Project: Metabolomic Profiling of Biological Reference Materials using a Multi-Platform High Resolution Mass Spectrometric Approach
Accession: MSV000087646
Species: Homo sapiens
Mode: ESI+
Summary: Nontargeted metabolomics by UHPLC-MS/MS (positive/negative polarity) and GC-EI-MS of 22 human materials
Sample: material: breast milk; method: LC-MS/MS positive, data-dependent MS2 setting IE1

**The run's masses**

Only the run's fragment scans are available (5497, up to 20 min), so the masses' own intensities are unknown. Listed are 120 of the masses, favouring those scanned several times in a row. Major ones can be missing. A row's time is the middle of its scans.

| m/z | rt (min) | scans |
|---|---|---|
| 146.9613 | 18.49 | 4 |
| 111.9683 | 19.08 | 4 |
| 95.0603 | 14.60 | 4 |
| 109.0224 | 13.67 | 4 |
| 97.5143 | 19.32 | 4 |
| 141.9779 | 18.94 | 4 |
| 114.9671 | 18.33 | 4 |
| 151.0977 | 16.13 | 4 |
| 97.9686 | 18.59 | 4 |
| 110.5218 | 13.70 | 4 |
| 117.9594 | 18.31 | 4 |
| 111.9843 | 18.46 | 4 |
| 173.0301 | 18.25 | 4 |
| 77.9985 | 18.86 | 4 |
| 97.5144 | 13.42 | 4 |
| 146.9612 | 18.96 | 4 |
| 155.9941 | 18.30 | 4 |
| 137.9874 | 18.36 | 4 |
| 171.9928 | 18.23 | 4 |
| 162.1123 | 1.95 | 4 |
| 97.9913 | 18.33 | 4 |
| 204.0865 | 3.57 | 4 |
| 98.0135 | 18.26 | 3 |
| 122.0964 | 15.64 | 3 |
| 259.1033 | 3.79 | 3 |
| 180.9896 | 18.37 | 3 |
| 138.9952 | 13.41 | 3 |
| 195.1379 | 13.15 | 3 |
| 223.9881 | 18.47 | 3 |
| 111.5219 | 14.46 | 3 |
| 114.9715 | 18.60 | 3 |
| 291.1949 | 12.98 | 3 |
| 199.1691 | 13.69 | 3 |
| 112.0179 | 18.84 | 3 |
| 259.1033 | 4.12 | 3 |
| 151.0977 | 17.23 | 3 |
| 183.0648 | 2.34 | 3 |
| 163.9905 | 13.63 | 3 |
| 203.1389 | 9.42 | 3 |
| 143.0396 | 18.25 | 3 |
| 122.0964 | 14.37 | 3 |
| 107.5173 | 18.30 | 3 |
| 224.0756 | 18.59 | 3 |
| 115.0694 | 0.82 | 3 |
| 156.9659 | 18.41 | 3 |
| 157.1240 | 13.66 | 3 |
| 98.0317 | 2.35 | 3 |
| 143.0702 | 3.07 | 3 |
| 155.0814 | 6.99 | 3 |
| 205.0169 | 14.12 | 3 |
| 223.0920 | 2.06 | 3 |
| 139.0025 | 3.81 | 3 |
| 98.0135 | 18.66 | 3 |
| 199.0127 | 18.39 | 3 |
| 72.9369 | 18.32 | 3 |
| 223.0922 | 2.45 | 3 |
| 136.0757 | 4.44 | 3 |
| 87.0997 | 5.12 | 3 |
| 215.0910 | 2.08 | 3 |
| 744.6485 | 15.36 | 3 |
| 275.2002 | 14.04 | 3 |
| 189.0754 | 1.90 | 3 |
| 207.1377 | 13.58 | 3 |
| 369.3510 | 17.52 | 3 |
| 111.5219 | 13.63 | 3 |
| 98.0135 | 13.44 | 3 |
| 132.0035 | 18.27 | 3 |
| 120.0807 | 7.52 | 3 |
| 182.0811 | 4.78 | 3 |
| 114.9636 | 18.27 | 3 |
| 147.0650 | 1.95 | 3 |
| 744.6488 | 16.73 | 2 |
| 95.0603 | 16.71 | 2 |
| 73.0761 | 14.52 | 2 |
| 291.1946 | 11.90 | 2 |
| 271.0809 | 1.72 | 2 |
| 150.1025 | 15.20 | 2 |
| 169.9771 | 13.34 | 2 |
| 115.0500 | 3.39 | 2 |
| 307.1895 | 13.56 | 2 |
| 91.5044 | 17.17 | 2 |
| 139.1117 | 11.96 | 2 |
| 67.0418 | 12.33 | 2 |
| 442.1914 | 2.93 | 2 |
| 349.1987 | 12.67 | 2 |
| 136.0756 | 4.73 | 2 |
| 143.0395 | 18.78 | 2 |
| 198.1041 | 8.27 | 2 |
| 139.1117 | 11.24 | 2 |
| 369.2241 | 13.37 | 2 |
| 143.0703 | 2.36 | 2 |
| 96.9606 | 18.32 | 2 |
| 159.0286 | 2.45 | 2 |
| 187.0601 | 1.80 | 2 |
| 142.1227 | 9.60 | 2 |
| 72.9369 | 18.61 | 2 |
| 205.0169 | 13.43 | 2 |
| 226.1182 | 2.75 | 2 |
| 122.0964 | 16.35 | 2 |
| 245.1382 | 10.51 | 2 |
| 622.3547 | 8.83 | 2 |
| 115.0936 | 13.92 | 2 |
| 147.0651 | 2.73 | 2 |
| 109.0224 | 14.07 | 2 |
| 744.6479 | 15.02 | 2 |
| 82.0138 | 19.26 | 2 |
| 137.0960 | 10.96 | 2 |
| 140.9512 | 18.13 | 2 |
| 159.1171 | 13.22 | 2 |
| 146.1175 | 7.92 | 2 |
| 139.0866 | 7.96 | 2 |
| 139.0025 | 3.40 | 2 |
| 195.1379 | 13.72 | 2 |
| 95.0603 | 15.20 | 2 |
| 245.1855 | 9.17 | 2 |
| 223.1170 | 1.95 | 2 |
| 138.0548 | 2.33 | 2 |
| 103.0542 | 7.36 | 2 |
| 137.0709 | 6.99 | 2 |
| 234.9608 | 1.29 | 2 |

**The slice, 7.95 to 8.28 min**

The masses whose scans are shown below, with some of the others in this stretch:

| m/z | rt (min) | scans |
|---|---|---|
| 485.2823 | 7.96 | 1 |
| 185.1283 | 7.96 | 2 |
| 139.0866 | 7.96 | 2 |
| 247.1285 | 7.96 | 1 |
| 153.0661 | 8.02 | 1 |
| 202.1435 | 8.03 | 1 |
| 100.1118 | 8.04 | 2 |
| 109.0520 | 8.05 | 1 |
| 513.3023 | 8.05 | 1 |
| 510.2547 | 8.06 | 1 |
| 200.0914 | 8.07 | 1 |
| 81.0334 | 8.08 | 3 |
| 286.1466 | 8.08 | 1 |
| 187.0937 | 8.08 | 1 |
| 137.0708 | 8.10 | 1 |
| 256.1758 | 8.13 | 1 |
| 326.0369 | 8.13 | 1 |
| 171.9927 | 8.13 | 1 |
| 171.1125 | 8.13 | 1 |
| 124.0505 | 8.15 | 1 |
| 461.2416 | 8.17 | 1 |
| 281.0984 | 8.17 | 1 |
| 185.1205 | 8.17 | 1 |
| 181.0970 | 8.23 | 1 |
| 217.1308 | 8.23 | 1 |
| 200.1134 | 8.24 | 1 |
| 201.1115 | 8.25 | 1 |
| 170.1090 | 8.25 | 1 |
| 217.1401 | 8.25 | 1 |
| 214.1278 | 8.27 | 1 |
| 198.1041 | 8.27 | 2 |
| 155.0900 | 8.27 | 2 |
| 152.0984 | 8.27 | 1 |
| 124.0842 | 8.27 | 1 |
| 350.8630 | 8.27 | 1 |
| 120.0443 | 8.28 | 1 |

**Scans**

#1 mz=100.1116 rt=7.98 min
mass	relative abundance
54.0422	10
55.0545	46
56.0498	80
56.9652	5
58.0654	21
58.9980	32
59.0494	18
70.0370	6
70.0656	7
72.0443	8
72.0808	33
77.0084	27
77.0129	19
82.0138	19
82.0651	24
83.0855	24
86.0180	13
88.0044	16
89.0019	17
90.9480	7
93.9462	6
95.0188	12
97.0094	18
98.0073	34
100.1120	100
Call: C6H14N+; most likely C6H13N as [M+H]+. No structure assigned.

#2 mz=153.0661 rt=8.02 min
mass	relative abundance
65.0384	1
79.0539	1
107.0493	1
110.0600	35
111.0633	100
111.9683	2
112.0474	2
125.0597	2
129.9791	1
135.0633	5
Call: Neutral losses: HNCO to 110.0600. Low-mass fragments fit 110.0600 C6H8NO+.

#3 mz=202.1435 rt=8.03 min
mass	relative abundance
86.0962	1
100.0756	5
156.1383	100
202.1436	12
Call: C10H20NO3+; most likely C10H19NO3 as [M+H]+. No structure assigned. Confidence 0.89. Likely class: Carboxylic acids and derivatives.
Fragment ions:
- m/z 100.0756 C5H10NO+
- m/z 156.1383 C9H18NO+
- m/z 202.1436 C10H20NO3+ (precursor)

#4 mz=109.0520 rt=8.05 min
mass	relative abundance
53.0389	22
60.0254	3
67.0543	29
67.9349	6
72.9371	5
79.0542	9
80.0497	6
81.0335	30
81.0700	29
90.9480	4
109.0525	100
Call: Low-mass fragments fit 81.0335 C5H5O+, 80.0497 C5H6N+, 79.0542 C6H7+, 67.0543 C5H7+, 53.0389 C4H5+.

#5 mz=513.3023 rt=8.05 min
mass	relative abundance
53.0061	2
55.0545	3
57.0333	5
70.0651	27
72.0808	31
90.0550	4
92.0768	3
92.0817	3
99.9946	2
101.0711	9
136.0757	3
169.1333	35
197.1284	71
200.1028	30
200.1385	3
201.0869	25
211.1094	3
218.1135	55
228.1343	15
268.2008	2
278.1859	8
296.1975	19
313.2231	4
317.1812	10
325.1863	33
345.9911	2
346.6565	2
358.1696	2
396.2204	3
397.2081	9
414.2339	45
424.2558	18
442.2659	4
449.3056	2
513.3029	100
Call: C23H41N6O7+; most likely C23H40N6O7 as [M+H]+. No structure assigned. Confidence 0.95. Likely class: Polypeptides.
Fragment ions:
- m/z 57.0333 C3H5O+
- m/z 70.0651 C4H8N+
- m/z 72.0808 C4H10N+
- m/z 90.0550 C3H8NO2+
- m/z 101.0711 C4H9N2O+
- m/z 169.1333 C9H17N2O+
- m/z 197.1284 C10H17N2O2+
- m/z 200.1028 C8H14N3O3+
- m/z 201.0869 C8H13N2O4+
- m/z 218.1135 C8H16N3O4+
- m/z 228.1343 C10H18N3O3+
- m/z 278.1859 C15H24N3O2+
- m/z 296.1975 C15H26N3O3+
- m/z 313.2231 C15H29N4O3+
- m/z 317.1812 C13H25N4O5+
- m/z 325.1863 C15H25N4O4+
- m/z 397.2081 C18H29N4O6+
- m/z 414.2339 C18H32N5O6+
- m/z 424.2558 C20H34N5O5+
- m/z 442.2659 C20H36N5O6+
- m/z 513.3029 C23H41N6O7+ (precursor)
Chance of each structure for C23H40N6O7 [M+H]+:
- 0.21 CC(NC(=O)C(CCC(N)=O)NC(=O)C(NC(=O)C1CCCN1C(=O)C(N)C(C)C)C(C)C)C(=O)O (in silico)
- 0.79 something else

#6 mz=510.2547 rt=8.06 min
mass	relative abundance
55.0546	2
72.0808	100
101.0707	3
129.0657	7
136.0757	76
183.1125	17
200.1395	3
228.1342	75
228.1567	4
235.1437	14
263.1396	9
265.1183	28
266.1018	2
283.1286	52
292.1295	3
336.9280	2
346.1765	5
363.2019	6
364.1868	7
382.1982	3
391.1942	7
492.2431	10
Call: C23H36N5O8+; most likely C23H35N5O8 as [M+H]+. No structure assigned. Confidence 0.99.
Fragment ions:
- m/z 72.0808 C4H10N+
- m/z 129.0657 C5H9N2O2+
- m/z 136.0757 C8H10NO+
- m/z 183.1125 C9H15N2O2+
- m/z 228.1342 C10H18N3O3+
- m/z 235.1437 C13H19N2O2+
- m/z 263.1396 C14H19N2O3+
- m/z 265.1183 C13H17N2O4+
- m/z 283.1286 C13H19N2O5+
- m/z 346.1765 C18H24N3O4+
- m/z 364.1868 C18H26N3O5+
Chance of each structure for C23H35N5O8 [M+H]+:
- 0.14 CC(C)C(NC(=O)C(N)CCC(N)=O)C(=O)NC(Cc1ccc(O)cc1)C(=O)NC(C(=O)O)C(C)O (in silico)
- 0.86 something else

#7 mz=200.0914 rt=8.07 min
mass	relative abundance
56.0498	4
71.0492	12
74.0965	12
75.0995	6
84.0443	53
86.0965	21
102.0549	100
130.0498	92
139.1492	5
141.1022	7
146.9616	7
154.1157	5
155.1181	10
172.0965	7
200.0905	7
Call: [M+H-H2O]+ of C9H15NO5, probably 2-(butanoylamino)pentanedioic acid, CCCC(=O)NC(CCC(=O)O)C(=O)O. Confidence 0.74.
Fragment ions:
- m/z 71.0492 C4H7O+ from *C(=O)CCC
- m/z 84.0443 C4H6NO+
- m/z 86.0965 C5H12N+
- m/z 102.0549 C4H8NO2+
- m/z 130.0498 C5H8NO3+
- m/z 172.0965 C8H14NO3+
- m/z 200.0905 C9H14NO4+ (precursor)
Chance of each structure for C9H15NO5 [M+H-H2O]+:
- 0.74 2-(butanoylamino)pentanedioic acid, CCCC(=O)NC(CCC(=O)O)C(=O)O
- 0.26 something else

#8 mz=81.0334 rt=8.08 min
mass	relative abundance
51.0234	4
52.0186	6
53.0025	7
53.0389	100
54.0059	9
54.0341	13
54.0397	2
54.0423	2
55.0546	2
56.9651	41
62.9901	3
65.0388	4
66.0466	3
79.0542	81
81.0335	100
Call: Composition C5H5O+; not identified further.

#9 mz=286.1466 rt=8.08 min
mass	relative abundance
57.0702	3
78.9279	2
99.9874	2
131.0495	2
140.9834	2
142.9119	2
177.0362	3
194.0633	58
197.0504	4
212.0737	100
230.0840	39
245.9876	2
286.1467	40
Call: C14H24NO3S+; most likely C14H23NO3S as [M+H]+. No structure assigned. Confidence 0.84.
Fragment ions:
- m/z 212.0737 C10H14NO2S+
- m/z 230.0840 C10H16NO3S+
- m/z 286.1467 C14H24NO3S+ (precursor)

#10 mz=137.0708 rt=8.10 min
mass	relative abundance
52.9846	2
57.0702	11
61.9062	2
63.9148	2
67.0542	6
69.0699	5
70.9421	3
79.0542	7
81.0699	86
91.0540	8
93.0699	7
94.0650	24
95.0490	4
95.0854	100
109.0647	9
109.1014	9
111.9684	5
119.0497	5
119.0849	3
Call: Composition C7H9N2O+; not identified further.

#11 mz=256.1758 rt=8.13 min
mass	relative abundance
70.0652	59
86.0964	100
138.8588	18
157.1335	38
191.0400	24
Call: Low-mass fragments fit 157.1335 C8H17N2O+.

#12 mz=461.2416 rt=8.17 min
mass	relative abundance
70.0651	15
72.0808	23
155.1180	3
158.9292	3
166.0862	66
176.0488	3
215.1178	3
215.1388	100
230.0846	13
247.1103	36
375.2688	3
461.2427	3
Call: Low-mass fragments fit 72.0808 C4H10N+, 70.0651 C4H8N+.

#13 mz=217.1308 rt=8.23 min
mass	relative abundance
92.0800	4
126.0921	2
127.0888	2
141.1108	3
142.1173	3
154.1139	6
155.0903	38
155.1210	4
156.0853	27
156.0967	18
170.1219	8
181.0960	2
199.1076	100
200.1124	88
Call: Ion formula probably C11H18N2NaO+. This ion alone may not settle the call. Much of the strong signal is not assigned to this ion.

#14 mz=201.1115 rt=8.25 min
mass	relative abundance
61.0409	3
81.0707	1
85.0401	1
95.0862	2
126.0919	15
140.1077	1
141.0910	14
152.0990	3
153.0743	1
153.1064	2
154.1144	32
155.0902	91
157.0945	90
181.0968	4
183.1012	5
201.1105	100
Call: Neutral losses: C2H4O2 to 141.0910. Low-mass fragments fit 141.0910 C8H13O2+, 126.0919 C7H12NO+.

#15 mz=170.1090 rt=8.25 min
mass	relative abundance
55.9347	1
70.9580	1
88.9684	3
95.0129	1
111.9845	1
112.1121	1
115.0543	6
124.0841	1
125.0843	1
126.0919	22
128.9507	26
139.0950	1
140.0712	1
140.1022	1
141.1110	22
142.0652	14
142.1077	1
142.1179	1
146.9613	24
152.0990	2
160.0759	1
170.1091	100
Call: Low-mass fragments fit 115.0543 C9H7+.

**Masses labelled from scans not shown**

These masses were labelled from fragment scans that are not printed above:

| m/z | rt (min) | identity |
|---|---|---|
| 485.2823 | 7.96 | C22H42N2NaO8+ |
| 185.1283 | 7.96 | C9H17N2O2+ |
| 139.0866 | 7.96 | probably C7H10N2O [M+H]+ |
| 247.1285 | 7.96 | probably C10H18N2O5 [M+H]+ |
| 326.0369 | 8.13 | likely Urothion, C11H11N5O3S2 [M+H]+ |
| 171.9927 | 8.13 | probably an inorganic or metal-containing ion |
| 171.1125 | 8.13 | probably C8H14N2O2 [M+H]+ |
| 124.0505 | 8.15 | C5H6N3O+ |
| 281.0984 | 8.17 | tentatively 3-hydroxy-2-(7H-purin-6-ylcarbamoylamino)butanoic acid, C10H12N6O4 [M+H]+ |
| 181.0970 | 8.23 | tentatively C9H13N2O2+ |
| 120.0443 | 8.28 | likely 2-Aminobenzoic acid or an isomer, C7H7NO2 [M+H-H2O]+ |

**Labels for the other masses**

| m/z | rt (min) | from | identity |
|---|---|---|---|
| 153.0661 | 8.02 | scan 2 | unknown |
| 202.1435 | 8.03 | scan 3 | probably C10H19NO3 [M+H]+ |
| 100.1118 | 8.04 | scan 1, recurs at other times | probably C6H13N [M+H]+ (perhaps background, or a peak's tail) |
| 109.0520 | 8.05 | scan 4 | unknown |
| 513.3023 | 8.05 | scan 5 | probably C23H40N6O7 [M+H]+ |
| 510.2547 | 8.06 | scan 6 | probably C23H35N5O8 [M+H]+ |
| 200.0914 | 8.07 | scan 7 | likely 2-(butanoylamino)pentanedioic acid, C9H15NO5 [M+H-H2O]+ |
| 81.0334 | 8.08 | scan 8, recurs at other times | probably C5H5O+ (perhaps background, or a peak's tail) |
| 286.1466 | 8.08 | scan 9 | probably C14H23NO3S [M+H]+ |
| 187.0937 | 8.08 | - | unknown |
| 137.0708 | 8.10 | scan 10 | probably C7H9N2O+ |
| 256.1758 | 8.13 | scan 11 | unknown |
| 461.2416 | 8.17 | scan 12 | unknown |
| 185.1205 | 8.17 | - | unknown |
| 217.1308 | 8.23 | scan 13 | tentatively C11H18N2NaO+ (the spectrum may be mixed) |
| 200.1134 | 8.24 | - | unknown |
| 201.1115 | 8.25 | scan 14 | unknown |
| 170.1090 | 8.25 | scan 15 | unknown |
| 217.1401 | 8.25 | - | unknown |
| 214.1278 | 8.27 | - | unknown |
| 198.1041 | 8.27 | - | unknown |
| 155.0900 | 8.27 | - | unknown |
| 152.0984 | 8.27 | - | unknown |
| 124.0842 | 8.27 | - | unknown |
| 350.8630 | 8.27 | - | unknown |